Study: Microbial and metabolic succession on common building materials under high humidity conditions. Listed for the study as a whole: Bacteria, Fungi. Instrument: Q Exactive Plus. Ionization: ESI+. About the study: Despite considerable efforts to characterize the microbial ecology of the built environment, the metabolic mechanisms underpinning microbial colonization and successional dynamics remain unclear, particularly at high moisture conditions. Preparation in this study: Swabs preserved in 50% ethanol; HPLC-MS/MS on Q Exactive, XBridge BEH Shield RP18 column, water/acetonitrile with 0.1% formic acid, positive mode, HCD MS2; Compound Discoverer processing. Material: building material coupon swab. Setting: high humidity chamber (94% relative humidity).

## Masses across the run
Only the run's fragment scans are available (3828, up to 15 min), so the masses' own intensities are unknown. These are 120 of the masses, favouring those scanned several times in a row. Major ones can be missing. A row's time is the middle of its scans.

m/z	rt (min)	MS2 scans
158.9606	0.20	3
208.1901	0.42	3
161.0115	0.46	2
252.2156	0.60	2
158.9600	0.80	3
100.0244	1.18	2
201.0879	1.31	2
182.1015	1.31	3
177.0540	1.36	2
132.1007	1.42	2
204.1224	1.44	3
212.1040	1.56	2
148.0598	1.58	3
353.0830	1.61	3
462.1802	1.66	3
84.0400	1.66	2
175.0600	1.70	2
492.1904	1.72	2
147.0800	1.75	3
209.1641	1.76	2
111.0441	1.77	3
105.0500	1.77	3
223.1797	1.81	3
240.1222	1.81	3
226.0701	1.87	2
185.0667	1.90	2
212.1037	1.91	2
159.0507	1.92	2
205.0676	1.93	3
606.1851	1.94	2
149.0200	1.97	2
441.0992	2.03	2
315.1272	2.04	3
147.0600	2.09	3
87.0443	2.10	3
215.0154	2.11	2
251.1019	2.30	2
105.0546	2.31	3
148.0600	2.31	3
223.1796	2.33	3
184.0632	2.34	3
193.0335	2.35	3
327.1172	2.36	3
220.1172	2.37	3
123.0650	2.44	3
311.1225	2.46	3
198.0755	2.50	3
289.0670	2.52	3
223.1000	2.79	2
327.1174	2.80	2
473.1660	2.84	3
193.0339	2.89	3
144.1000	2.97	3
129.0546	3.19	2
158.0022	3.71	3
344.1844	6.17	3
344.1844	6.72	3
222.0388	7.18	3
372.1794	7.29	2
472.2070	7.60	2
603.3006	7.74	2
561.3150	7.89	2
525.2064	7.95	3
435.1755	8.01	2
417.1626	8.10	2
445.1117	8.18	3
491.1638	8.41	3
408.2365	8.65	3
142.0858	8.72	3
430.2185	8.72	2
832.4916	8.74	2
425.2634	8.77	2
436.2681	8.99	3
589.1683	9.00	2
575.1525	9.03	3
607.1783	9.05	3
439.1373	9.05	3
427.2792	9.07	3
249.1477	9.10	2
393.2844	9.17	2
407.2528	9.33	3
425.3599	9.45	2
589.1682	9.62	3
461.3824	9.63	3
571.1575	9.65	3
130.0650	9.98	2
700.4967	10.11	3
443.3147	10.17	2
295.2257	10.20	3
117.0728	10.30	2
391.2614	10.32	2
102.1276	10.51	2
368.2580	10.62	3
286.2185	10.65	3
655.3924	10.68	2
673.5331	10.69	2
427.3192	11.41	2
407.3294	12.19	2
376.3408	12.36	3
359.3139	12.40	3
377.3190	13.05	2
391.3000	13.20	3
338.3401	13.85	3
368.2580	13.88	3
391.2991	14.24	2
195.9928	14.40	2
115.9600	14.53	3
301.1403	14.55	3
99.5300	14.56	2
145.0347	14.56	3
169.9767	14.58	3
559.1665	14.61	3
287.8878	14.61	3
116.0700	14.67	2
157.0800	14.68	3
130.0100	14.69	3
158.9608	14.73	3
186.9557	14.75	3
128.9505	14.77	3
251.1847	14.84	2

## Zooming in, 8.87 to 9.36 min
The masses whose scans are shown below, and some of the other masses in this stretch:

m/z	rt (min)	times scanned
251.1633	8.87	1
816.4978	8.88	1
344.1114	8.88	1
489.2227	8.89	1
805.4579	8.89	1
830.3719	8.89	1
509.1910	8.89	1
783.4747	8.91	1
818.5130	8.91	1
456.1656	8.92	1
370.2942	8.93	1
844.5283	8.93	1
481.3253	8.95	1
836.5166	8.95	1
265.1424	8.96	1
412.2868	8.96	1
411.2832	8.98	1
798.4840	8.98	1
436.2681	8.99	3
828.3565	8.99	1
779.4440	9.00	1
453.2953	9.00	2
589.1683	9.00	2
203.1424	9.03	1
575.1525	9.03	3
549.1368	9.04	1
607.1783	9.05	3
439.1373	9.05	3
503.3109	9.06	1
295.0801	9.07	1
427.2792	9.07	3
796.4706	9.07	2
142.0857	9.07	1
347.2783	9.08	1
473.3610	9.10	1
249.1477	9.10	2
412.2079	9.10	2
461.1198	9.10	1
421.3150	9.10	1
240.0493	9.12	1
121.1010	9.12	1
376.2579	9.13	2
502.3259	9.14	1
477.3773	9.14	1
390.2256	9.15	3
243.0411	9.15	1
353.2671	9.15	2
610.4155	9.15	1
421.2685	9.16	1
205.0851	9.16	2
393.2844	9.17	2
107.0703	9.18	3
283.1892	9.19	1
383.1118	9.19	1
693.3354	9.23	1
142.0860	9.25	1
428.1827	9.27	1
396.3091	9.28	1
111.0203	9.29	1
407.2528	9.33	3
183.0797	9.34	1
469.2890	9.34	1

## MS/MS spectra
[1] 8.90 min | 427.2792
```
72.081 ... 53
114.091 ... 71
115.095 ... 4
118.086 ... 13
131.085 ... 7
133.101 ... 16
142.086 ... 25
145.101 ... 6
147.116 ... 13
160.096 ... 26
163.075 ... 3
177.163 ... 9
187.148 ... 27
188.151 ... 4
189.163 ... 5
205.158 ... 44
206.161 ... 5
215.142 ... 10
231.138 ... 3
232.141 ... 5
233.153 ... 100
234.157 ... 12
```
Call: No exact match. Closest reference: Purpuride, CC(=O)NC(C(=O)OC1CCC(C)(C)C2CCC3=C(COC3=O)C12C)C(C)C ([M+NH4]+ 409.2697), shifted by +18.0106 (+H2O). That gives C22H39N2O6+. Treat the relationship as a lead only.
Peaks:
- 233.153 = C15H21O2+ (loss of C7H18N2O4)
- 215.142 = C15H19O+
- 205.158 = C14H21O+
- 189.163 = C14H21+
- 187.148 = C14H19+
- 163.075 = C10H11O2+
- 160.096 = C7H14NO3+
- 147.116 = C11H15+
- 145.101 = C11H13+
- 142.086 = C7H12NO2+
- 133.101 = C10H13+
- 131.085 = C10H11+
- 118.086 = C5H12NO2+
- 114.091 = C6H12NO+
- 72.081 = C4H10N+

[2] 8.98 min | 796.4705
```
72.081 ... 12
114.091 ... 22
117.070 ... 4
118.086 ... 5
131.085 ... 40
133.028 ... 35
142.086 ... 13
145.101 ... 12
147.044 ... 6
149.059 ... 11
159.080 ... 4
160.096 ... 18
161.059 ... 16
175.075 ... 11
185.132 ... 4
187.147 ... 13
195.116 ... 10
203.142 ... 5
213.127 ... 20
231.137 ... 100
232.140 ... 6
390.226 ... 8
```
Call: Ion C44H66N3O10+, likely [2M+NH4]+ of C22H31NO5; structure open. Another ion of the same compound would help confirm this.
Peaks:
- 390.226 = C22H32NO5+
- 231.137 = C15H19O2+
- 213.127 = C15H17O+
- 203.142 = C14H19O+
- 195.116 = C15H15+
- 187.147 = C14H19+
- 185.132 = C14H17+
- 175.075 = C11H11O2+
- 161.059 = C10H9O2+
- 160.096 = C7H14NO3+
- 149.059 = C9H9O2+
- 147.044 = C9H7O2+
- 145.101 = C11H13+
- 142.086 = C7H12NO2+
- 133.028 = C8H5O2+
- 131.085 = C10H11+
- 118.086 = C5H12NO2+
- 117.070 = C9H9+
- 114.091 = C6H12NO+
- 72.081 = C4H10N+

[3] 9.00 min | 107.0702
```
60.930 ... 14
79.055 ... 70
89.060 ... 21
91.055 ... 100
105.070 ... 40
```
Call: Ion formula C4H11O3+; adduct and structure open. Some main peaks are unassigned, so the spectrum may be mixed.

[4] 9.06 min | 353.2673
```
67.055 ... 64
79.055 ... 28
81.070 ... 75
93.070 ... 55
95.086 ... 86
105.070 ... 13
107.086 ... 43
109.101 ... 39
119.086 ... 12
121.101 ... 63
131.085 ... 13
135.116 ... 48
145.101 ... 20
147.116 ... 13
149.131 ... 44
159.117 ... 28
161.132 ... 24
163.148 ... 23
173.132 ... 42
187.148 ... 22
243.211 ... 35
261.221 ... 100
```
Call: [M+H]+ of MG 18:3, C21H36O4.
Peaks:
- 261.221 = C18H29O+ (loss of C3H8O3)
- 243.211 = C18H27+
- 187.148 = C14H19+
- 173.132 = C13H17+
- 163.148 = C12H19+ (loss of C9H18O4)
- 161.132 = C12H17+ (loss of C9H20O4)
- 159.117 = C12H15+
- 149.131 = C11H17+
- 147.116 = C11H15+
- 145.101 = C11H13+
- 135.116 = C10H15+
- 131.085 = C10H11+
- 121.101 = C9H13+
- 119.086 = C9H11+
- 109.101 = C8H13+
- 107.086 = C8H11+
- 105.070 = C8H9+
- 95.086 = C7H11+
- 93.070 = C7H9+
- 81.070 = C6H9+
- 79.055 = C6H7+
- 67.055 = C5H7+

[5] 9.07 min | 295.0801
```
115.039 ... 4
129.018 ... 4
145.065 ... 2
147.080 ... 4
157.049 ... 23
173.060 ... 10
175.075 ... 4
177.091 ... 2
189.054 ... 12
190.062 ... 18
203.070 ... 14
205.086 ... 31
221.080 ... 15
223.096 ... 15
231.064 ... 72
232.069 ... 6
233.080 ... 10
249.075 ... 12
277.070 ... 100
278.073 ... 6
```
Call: Ion C14H15O7+, likely [M+H]+ of C14H14O7; structure open.
Peaks:
- 277.070 = C14H13O6+ (loss of H2O)
- 249.075 = C13H13O5+ (loss of CH2O2)
- 233.080 = C13H13O4+ (loss of CH2O3)
- 231.064 = C13H11O4+ (loss of CH2O2 + H2O)
- 223.096 = C12H15O4+ (loss of C2O3)
- 221.080 = C12H13O4+ (loss of C2H2O3)
- 205.086 = C12H13O3+ (loss of C2H2O4)
- 203.070 = C12H11O3+ (loss of C2H4O4)
- 190.062 = C11H10O3+•
- 189.054 = C11H9O3+ (loss of C3H6O4)
- 175.075 = C11H11O2+ (loss of C3H4O5)
- 173.060 = C11H9O2+ (loss of C3H6O5)
- 157.049 = C7H9O4+ (loss of C7H6O3)
- 147.080 = C10H11O+ (loss of C4H4O6)

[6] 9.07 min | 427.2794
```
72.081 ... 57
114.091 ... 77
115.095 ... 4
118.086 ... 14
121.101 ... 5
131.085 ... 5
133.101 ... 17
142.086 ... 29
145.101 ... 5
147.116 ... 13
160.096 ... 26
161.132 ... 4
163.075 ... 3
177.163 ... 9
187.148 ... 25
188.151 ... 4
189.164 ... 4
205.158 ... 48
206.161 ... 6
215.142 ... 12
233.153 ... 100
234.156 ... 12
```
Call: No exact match. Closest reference: Purpuride, CC(=O)NC(C(=O)OC1CCC(C)(C)C2CCC3=C(COC3=O)C12C)C(C)C ([M+NH4]+ 409.2697), shifted by +18.0106 (+H2O). Ion formula C22H39N2O6+. Treat the relationship as a lead only.
Peaks:
- 233.153 = C15H21O2+ (loss of C7H18N2O4)
- 215.142 = C15H19O+
- 205.158 = C14H21O+
- 189.164 = C14H21+
- 187.148 = C14H19+
- 163.075 = C10H11O2+
- 160.096 = C7H14NO3+
- 147.116 = C11H15+
- 145.101 = C11H13+
- 142.086 = C7H12NO2+
- 133.101 = C10H13+
- 131.085 = C10H11+
- 121.101 = C9H13+
- 118.086 = C5H12NO2+
- 114.091 = C6H12NO+
- 72.081 = C4H10N+

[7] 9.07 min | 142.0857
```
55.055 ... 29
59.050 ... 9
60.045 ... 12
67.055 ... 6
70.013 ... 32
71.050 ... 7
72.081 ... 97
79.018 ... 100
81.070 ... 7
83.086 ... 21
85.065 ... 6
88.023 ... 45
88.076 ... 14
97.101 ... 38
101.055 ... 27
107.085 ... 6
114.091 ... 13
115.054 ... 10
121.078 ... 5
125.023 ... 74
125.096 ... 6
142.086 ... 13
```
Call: Ion formula C7H12NO2+; adduct and structure open.
Peaks:
- 142.086 = C7H12NO2+ (precursor)
- 114.091 = C6H12NO+ (loss of CO)
- 88.076 = C4H10NO+ (loss of C3H2O)
- 85.065 = C5H9O+ (loss of C2H3NO)
- 83.086 = C6H11+ (loss of CHNO2)
- 81.070 = C6H9+ (loss of CH3NO2)
- 79.018 = C5H3O+
- 72.081 = C4H10N+ (loss of C3H2O2)
- 71.050 = C4H7O+ (loss of C3H5NO)
- 67.055 = C5H7+ (loss of C2H5NO2)
- 60.045 = C2H6NO+ (loss of C5H6O)
- 59.050 = C3H7O+ (loss of C4H5NO)
- 55.055 = C4H7+ (loss of C3H5NO2)

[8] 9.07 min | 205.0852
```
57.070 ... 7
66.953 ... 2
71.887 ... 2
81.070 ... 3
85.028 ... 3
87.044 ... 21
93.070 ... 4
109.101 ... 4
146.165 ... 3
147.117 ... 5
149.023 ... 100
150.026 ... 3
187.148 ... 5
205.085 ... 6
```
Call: Ion formula C12H13O3+; adduct and structure open.
Peaks:
- 205.085 = C12H13O3+ (precursor)
- 149.023 = C8H5O3+ (loss of C4H8)
- 87.044 = C4H7O2+ (loss of C8H6O)
- 57.070 = C4H9+ (loss of C8H4O3)

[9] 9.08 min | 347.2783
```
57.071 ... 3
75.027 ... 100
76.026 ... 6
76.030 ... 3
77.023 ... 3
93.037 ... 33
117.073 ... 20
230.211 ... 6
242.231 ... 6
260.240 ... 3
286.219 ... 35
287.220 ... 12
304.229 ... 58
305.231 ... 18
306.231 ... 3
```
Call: Best ion formula, uncertain: C20H35N4O+. May be an in-source fragment. Some main peaks are unassigned, so the spectrum may be mixed.

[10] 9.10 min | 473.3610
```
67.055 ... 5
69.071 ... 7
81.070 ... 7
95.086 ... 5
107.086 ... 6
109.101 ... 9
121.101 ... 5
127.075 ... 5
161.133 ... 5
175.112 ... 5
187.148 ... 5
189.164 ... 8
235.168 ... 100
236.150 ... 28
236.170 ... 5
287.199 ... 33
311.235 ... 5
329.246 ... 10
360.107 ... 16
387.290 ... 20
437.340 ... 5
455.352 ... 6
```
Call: Ion formula C30H49O4+; adduct and structure open.
Peaks:
- 455.352 = C30H47O3+ (loss of H2O)
- 437.340 = C30H45O2+ (loss of 2 H2O)
- 387.290 = C25H39O3+ (loss of C5H10O)
- 329.246 = C22H33O2+ (loss of C8H16O2)
- 287.199 = C19H27O2+ (loss of C11H22O2)
- 235.168 = C15H23O2+
- 189.164 = C14H21+
- 187.148 = C14H19+
- 175.112 = C12H15O+
- 161.133 = C12H17+
- 127.075 = C7H11O2+
- 121.101 = C9H13+
- 109.101 = C8H13+
- 107.086 = C8H11+
- 95.086 = C7H11+
- 81.070 = C6H9+
- 69.071 = C5H9+
- 67.055 = C5H7+

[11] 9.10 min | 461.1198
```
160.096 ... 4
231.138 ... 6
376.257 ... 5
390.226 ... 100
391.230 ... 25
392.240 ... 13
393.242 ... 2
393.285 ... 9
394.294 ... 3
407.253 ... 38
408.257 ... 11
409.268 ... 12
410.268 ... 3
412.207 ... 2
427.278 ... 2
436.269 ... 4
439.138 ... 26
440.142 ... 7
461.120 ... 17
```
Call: Ion formula C24H22NaO8+; adduct and structure open. Another ion of the same compound would help confirm this. Some main peaks are unassigned, so the spectrum may be mixed.

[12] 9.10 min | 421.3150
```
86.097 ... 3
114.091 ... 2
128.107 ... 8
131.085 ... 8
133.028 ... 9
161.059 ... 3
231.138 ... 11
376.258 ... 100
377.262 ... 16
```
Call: Best ion formula, uncertain: C23H41N4O3+.
Peaks:
- 376.258 = C21H34N3O3+ (loss of C2H7N)
- 231.138 = C15H19O2+ (loss of C8H22N4O)
- 133.028 = C8H5O2+
- 131.085 = C10H11+
- 128.107 = C7H14NO+

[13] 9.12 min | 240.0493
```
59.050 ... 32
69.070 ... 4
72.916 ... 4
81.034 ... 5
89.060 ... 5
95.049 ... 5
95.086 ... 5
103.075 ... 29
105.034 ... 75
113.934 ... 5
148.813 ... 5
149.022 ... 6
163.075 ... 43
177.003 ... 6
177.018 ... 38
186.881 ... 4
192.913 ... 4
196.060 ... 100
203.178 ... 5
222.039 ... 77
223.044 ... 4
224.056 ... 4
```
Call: Ion formula C10H10NO6+; adduct and structure open.
Peaks:
- 222.039 = C10H8NO5+ (loss of H2O)
- 196.060 = C9H10NO4+ (loss of CO2)
- 177.018 = C9H5O4+ (loss of CH5NO2)
- 149.022 = C8H5O3+ (loss of C2H5NO3)
- 105.034 = C7H5O+ (loss of C3H5NO5)
- 95.049 = C6H7O+ (loss of C4H3NO5)
- 81.034 = C5H5O+ (loss of C5H5NO5)

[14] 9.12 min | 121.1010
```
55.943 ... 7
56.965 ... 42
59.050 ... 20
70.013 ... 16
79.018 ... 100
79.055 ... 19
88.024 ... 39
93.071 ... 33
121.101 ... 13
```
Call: Best ion formula, uncertain: C9H13+. Another ion of the same compound would help confirm this. Some main peaks are unassigned, so the spectrum may be mixed.

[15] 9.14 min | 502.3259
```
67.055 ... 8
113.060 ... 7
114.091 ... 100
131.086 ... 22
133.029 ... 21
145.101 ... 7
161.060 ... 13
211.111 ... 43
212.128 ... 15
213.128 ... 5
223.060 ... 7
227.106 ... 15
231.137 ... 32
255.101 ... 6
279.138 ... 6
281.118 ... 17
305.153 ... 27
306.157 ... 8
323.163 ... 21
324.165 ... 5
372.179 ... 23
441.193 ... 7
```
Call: By mass alone: 145.101 C11H13+, 131.086 C10H11+, 114.091 C6H12NO+, 113.060 C6H9O2+, 67.055 C5H7+. No formula scored well. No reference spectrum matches.

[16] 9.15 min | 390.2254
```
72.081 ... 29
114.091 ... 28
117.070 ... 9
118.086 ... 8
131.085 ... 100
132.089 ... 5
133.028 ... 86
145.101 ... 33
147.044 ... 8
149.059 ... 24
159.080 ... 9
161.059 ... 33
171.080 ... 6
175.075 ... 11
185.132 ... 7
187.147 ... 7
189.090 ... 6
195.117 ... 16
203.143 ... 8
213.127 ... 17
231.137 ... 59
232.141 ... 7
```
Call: Ion formula C22H32NO5+; adduct and structure open.
Peaks:
- 231.137 = C15H19O2+ (loss of C7H13NO3)
- 213.127 = C15H17O+ (loss of C7H15NO4)
- 203.143 = C14H19O+ (loss of C8H13NO4)
- 195.117 = C15H15+ (loss of C7H17NO5)
- 189.090 = C12H13O2+
- 187.147 = C14H19+
- 185.132 = C14H17+
- 175.075 = C11H11O2+
- 171.080 = C12H11O+
- 161.059 = C10H9O2+
- 159.080 = C11H11O+
- 149.059 = C9H9O2+
- 147.044 = C9H7O2+
- 145.101 = C11H13+
- 133.028 = C8H5O2+
- 131.085 = C10H11+
- 118.086 = C5H12NO2+
- 117.070 = C9H9+
- 114.091 = C6H12NO+
- 72.081 = C4H10N+

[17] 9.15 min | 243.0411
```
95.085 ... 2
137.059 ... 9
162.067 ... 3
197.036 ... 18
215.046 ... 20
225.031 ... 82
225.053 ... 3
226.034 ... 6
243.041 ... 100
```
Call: Ion C11H12ClO4+, likely [M+H]+ of C11H11ClO4; structure open.
Peaks:
- 243.041 = C11H12ClO4+ (precursor)
- 225.031 = C11H10ClO3+ (loss of H2O)
- 215.046 = C10H12ClO3+ (loss of CO)
- 197.036 = C10H10ClO2+ (loss of CH2O2)
- 137.059 = C8H9O2+ (loss of C3H3ClO2)

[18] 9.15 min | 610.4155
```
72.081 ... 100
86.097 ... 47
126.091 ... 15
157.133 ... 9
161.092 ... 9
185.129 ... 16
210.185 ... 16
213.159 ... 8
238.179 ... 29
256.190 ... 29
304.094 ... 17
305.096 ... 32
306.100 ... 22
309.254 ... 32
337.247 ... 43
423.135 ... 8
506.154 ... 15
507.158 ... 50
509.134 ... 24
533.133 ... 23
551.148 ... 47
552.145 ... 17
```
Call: Best ion formula, uncertain: C31H56N5O7+.
Peaks:
- 309.254 = C18H33N2O2+
- 305.096 = C23H13O+
- 256.190 = C14H26NO3+
- 238.179 = C14H24NO2+
- 213.159 = C11H21N2O2+
- 210.185 = C13H24NO+
- 185.129 = C9H17N2O2+
- 161.092 = C6H13N2O3+
- 157.133 = C8H17N2O+
- 126.091 = C7H12NO+
- 86.097 = C5H12N+
- 72.081 = C4H10N+

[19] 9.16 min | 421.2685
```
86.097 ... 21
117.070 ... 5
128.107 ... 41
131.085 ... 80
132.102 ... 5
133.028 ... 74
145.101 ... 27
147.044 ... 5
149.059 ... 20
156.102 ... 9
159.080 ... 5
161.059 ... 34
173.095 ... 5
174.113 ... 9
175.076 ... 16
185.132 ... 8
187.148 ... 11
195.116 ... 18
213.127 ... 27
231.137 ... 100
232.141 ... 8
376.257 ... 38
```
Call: Best ion formula, uncertain: C23H37N2O5+.
Peaks:
- 231.137 = C15H19O2+ (loss of C8H18N2O3)
- 213.127 = C15H17O+
- 195.116 = C15H15+
- 187.148 = C14H19+
- 185.132 = C14H17+
- 175.076 = C11H11O2+
- 174.113 = C8H16NO3+
- 173.095 = C12H13O+
- 161.059 = C10H9O2+
- 159.080 = C11H11O+
- 156.102 = C8H14NO2+
- 149.059 = C9H9O2+
- 147.044 = C9H7O2+
- 145.101 = C11H13+
- 133.028 = C8H5O2+
- 132.102 = C6H14NO2+
- 131.085 = C10H11+
- 128.107 = C7H14NO+
- 117.070 = C9H9+
- 86.097 = C5H12N+

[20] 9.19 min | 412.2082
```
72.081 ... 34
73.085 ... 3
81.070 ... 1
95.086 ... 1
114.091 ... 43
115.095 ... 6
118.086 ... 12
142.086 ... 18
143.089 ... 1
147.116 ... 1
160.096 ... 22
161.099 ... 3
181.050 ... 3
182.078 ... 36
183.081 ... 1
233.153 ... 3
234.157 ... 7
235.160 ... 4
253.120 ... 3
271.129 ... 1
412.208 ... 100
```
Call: This mass peaks at the same time as that of scan 2, and the two masses fit one molecule, C22H31NO5, as [2M+NH4]+ there and [M+Na]+ here. So this ion is probably C22H31NNaO5+.
Peaks:
- 412.208 = C22H31NNaO5+ (precursor)
- 253.120 = C15H18NaO2+ (loss of C7H13NO3)
- 233.153 = C15H21O2+ (loss of C7H10NNaO3)
- 182.078 = C7H13NNaO3+
- 181.050 = C9H9O4+
- 160.096 = C7H14NO3+
- 142.086 = C7H12NO2+
- 118.086 = C5H12NO2+
- 114.091 = C6H12NO+
- 72.081 = C4H10N+

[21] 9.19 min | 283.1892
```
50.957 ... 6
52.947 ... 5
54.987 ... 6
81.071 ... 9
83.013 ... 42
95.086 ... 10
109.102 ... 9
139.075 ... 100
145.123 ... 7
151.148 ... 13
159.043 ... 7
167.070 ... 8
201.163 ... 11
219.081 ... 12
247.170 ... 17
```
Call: Best ion formula, uncertain: C16H27O4+.
Possible structures for C16H26O4 [M+H]+ (probability):
- CCCCCCCC(=O)OC12C=CC(O)CC1OCC2 0.11
- not listed 0.89
Peaks:
- 247.170 = C16H23O2+ (loss of 2 H2O)
- 201.163 = C15H21+
- 167.070 = C9H11O3+ (loss of C7H16O)
- 151.148 = C11H19+ (loss of C5H8O4)
- 145.123 = C8H17O2+ (loss of C8H10O2)
- 139.075 = C8H11O2+ (loss of C8H16O2)
- 109.102 = C8H13+ (loss of C8H14O4)
- 95.086 = C7H11+ (loss of C9H16O4)
- 83.013 = C4H3O2+
- 81.071 = C6H9+

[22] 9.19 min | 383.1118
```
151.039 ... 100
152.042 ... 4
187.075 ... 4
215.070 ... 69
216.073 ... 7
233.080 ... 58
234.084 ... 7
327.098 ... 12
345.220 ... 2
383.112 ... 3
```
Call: Tentatively mitorubrin, CC=CC1=CC2=CC(=O)C(C)(OC(=O)c3c(C)cc(O)cc3O)C(=O)C2=CO1 (C21H18O7, [M+H]+).
Possible structures (probability):
- mitorubrin, CC=CC1=CC2=CC(=O)C(C)(OC(=O)c3c(C)cc(O)cc3O)C(=O)C2=CO1 as [M+H]+ 0.56
- Purpurquinone C, CC=CC1=CC2=CC(=O)C(C)(OC(=O)c3c(C)cc(O)cc3O)C(=O)C2(O)CO1 as [M+H-H2O]+ 0.03
- Talaraculone F, Cc1cc(O)cc(O)c1C(=O)OC1C2=COC(C=CCO)=CC2=CC(=O)C1(C)O as [M+H-H2O]+ 0.03
- not listed 0.38
Peaks:
- 383.112 = C21H19O7+ (precursor)
- 233.080 = C13H13O4+ (loss of C8H6O3)
- 215.070 = C13H11O3+ (loss of C8H8O4)
- 187.075 = C12H11O2+ (loss of C9H8O5)
- 151.039 = C8H7O3+

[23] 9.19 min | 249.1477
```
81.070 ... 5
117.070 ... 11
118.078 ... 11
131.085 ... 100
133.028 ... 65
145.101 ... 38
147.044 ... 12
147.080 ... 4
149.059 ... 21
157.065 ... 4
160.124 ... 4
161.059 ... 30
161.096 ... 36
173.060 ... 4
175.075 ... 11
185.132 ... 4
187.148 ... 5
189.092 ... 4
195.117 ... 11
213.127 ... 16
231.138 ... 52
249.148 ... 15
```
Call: Ion formula C15H21O3+; adduct and structure open.
Peaks:
- 249.148 = C15H21O3+ (precursor)
- 231.138 = C15H19O2+ (loss of H2O)
- 213.127 = C15H17O+ (loss of 2 H2O)
- 195.117 = C15H15+ (loss of 3 H2O)
- 187.148 = C14H19+ (loss of CH2O3)
- 185.132 = C14H17+ (loss of CH2O2 + H2O)
- 175.075 = C11H11O2+ (loss of C4H10O)
- 161.096 = C11H13O+ (loss of C4H8O2)
- 161.059 = C10H9O2+ (loss of C5H12O)
- 149.059 = C9H9O2+ (loss of C6H12O)
- 147.044 = C9H7O2+ (loss of C6H14O)
- 145.101 = C11H13+ (loss of C4H8O3)
- 133.028 = C8H5O2+ (loss of C7H16O)
- 131.085 = C10H11+ (loss of C5H10O3)
- 118.078 = C9H10+•
- 117.070 = C9H9+ (loss of C6H12O3)
- 81.070 = C6H9+ (loss of C9H12O3)

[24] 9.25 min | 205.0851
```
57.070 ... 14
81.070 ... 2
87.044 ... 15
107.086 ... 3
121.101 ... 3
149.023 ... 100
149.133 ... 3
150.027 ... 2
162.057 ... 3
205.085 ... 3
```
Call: Ion formula C12H13O3+; adduct and structure open. May be an in-source fragment.
Peaks:
- 205.085 = C12H13O3+ (precursor)
- 149.023 = C8H5O3+ (loss of C4H8)
- 87.044 = C4H7O2+ (loss of C8H6O)
- 57.070 = C4H9+ (loss of C8H4O3)

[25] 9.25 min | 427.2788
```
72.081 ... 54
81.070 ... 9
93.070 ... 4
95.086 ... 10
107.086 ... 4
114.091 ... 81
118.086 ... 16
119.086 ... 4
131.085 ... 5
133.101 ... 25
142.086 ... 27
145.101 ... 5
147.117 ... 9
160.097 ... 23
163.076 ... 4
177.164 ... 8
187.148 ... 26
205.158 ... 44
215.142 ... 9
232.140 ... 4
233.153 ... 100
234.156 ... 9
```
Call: Ion C22H39N2O6+, likely [M+NH4]+ of C22H35NO6; structure open.
Peaks:
- 233.153 = C15H21O2+ (loss of C7H18N2O4)
- 215.142 = C15H19O+
- 205.158 = C14H21O+
- 187.148 = C14H19+
- 177.164 = C13H21+
- 163.076 = C10H11O2+
- 160.097 = C7H14NO3+
- 147.117 = C11H15+
- 145.101 = C11H13+
- 142.086 = C7H12NO2+
- 133.101 = C10H13+
- 131.085 = C10H11+
- 119.086 = C9H11+
- 118.086 = C5H12NO2+
- 114.091 = C6H12NO+
- 95.086 = C7H11+
- 81.070 = C6H9+
- 72.081 = C4H10N+

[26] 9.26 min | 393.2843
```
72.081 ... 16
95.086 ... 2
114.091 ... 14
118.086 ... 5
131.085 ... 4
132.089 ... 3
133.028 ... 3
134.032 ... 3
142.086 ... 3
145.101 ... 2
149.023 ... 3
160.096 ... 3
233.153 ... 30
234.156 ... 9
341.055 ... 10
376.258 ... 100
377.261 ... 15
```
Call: Best ion formula, uncertain: C21H37N4O3+.
Peaks:
- 376.258 = C21H34N3O3+ (loss of NH3)
- 233.153 = C15H21O2+ (loss of C6H16N4O)
- 131.085 = C10H11+
- 118.086 = C5H12NO2+
- 114.091 = C6H12NO+
- 72.081 = C4H10N+

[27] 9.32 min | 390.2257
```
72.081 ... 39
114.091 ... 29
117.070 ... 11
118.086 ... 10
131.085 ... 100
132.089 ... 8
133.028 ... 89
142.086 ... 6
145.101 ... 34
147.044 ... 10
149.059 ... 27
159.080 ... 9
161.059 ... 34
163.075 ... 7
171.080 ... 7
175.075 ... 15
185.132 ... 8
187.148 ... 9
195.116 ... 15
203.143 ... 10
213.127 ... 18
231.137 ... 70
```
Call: Ion formula C22H32NO5+; adduct and structure open.
Peaks:
- 231.137 = C15H19O2+ (loss of C7H13NO3)
- 213.127 = C15H17O+ (loss of C7H15NO4)
- 203.143 = C14H19O+ (loss of C8H13NO4)
- 195.116 = C15H15+ (loss of C7H17NO5)
- 187.148 = C14H19+
- 185.132 = C14H17+
- 175.075 = C11H11O2+
- 171.080 = C12H11O+
- 163.075 = C10H11O2+
- 161.059 = C10H9O2+
- 159.080 = C11H11O+
- 149.059 = C9H9O2+
- 147.044 = C9H7O2+
- 145.101 = C11H13+
- 142.086 = C7H12NO2+
- 133.028 = C8H5O2+
- 131.085 = C10H11+
- 118.086 = C5H12NO2+
- 117.070 = C9H9+
- 114.091 = C6H12NO+
- 72.081 = C4H10N+

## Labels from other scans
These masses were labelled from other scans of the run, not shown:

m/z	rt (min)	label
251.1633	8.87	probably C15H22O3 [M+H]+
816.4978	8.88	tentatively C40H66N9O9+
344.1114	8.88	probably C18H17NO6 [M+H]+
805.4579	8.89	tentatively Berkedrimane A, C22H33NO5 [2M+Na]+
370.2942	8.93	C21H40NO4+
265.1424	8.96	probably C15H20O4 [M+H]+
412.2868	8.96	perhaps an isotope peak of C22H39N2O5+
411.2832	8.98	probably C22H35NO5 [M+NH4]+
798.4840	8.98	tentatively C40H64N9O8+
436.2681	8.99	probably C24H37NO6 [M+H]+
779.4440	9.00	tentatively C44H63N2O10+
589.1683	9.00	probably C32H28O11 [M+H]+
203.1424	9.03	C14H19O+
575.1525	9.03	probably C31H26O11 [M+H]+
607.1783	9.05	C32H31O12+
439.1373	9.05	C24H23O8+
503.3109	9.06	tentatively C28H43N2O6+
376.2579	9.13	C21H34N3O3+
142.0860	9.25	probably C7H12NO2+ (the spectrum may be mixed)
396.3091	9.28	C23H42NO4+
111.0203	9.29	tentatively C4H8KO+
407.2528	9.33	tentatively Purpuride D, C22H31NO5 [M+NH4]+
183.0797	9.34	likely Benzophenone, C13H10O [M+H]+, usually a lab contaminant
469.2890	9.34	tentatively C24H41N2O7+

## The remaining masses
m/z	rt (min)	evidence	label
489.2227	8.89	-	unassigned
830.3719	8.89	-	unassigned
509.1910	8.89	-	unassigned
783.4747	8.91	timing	probably [2M+H]+ of the molecule that gives 805.4579 (tentatively Berkedrimane A)
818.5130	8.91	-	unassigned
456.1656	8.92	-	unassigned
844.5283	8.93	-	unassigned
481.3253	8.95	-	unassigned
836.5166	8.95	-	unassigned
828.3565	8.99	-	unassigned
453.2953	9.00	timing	probably [M+NH4]+ of the molecule that gives 436.2681 (C24H37NO6)
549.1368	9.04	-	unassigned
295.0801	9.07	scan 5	probably C14H14O7 [M+H]+
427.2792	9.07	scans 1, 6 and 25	probably C22H35NO6 [M+NH4]+
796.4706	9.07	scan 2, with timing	probably [2M+NH4]+ of the molecule that gives 412.2079 (C22H31NO5)
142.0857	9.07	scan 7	C7H12NO2+
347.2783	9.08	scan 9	tentatively C20H35N4O+ (the spectrum may be mixed)
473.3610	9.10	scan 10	C30H49O4+
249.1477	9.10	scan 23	C15H21O3+
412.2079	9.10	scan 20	probably C22H31NO5 [M+Na]+
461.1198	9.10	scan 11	probably C24H22NaO8+ (the spectrum may be mixed)
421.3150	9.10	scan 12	tentatively C23H41N4O3+
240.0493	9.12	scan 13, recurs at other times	C10H10NO6+ (perhaps background, or a peak's tail)
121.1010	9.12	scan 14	tentatively C9H13+ (the spectrum may be mixed)
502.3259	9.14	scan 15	unassigned
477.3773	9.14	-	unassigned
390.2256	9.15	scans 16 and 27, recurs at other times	C22H32NO5+ (perhaps background, or a peak's tail)
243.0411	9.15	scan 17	probably C11H11ClO4 [M+H]+
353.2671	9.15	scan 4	MG 18:3, C21H36O4 [M+H]+
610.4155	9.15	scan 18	tentatively C31H56N5O7+
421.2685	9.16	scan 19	tentatively C23H37N2O5+
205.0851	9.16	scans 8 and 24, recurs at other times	C12H13O3+ (perhaps background, or a peak's tail)
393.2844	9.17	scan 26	tentatively C21H37N4O3+
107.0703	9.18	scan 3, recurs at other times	probably C4H11O3+ (the spectrum may be mixed) (perhaps background, or a peak's tail)
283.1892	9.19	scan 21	tentatively C16H27O4+
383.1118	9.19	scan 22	tentatively mitorubrin, C21H18O7 [M+H]+
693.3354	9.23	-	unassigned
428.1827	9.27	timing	probably [M+K]+ of the molecule that gives 407.2528 (tentatively Purpuride D)

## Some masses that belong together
- At 8.89 min, 2 masses probably come from one molecule, tentatively Berkedrimane A (C22H33NO5): 805.4579 [2M+Na]+ and 783.4747 [2M+H]+.
- At 8.99 min, 2 masses probably come from one molecule, C24H37NO6: 436.2681 [M+H]+ and 453.2953 [M+NH4]+.
- At 9.10 min, 2 masses probably come from one molecule, C22H31NO5: 412.2079 [M+Na]+ and 796.4706 [2M+NH4]+.
- At 9.33 min, 2 masses probably come from one molecule, tentatively Purpuride D (C22H31NO5): 407.2528 [M+NH4]+ and 428.1827 [M+K]+.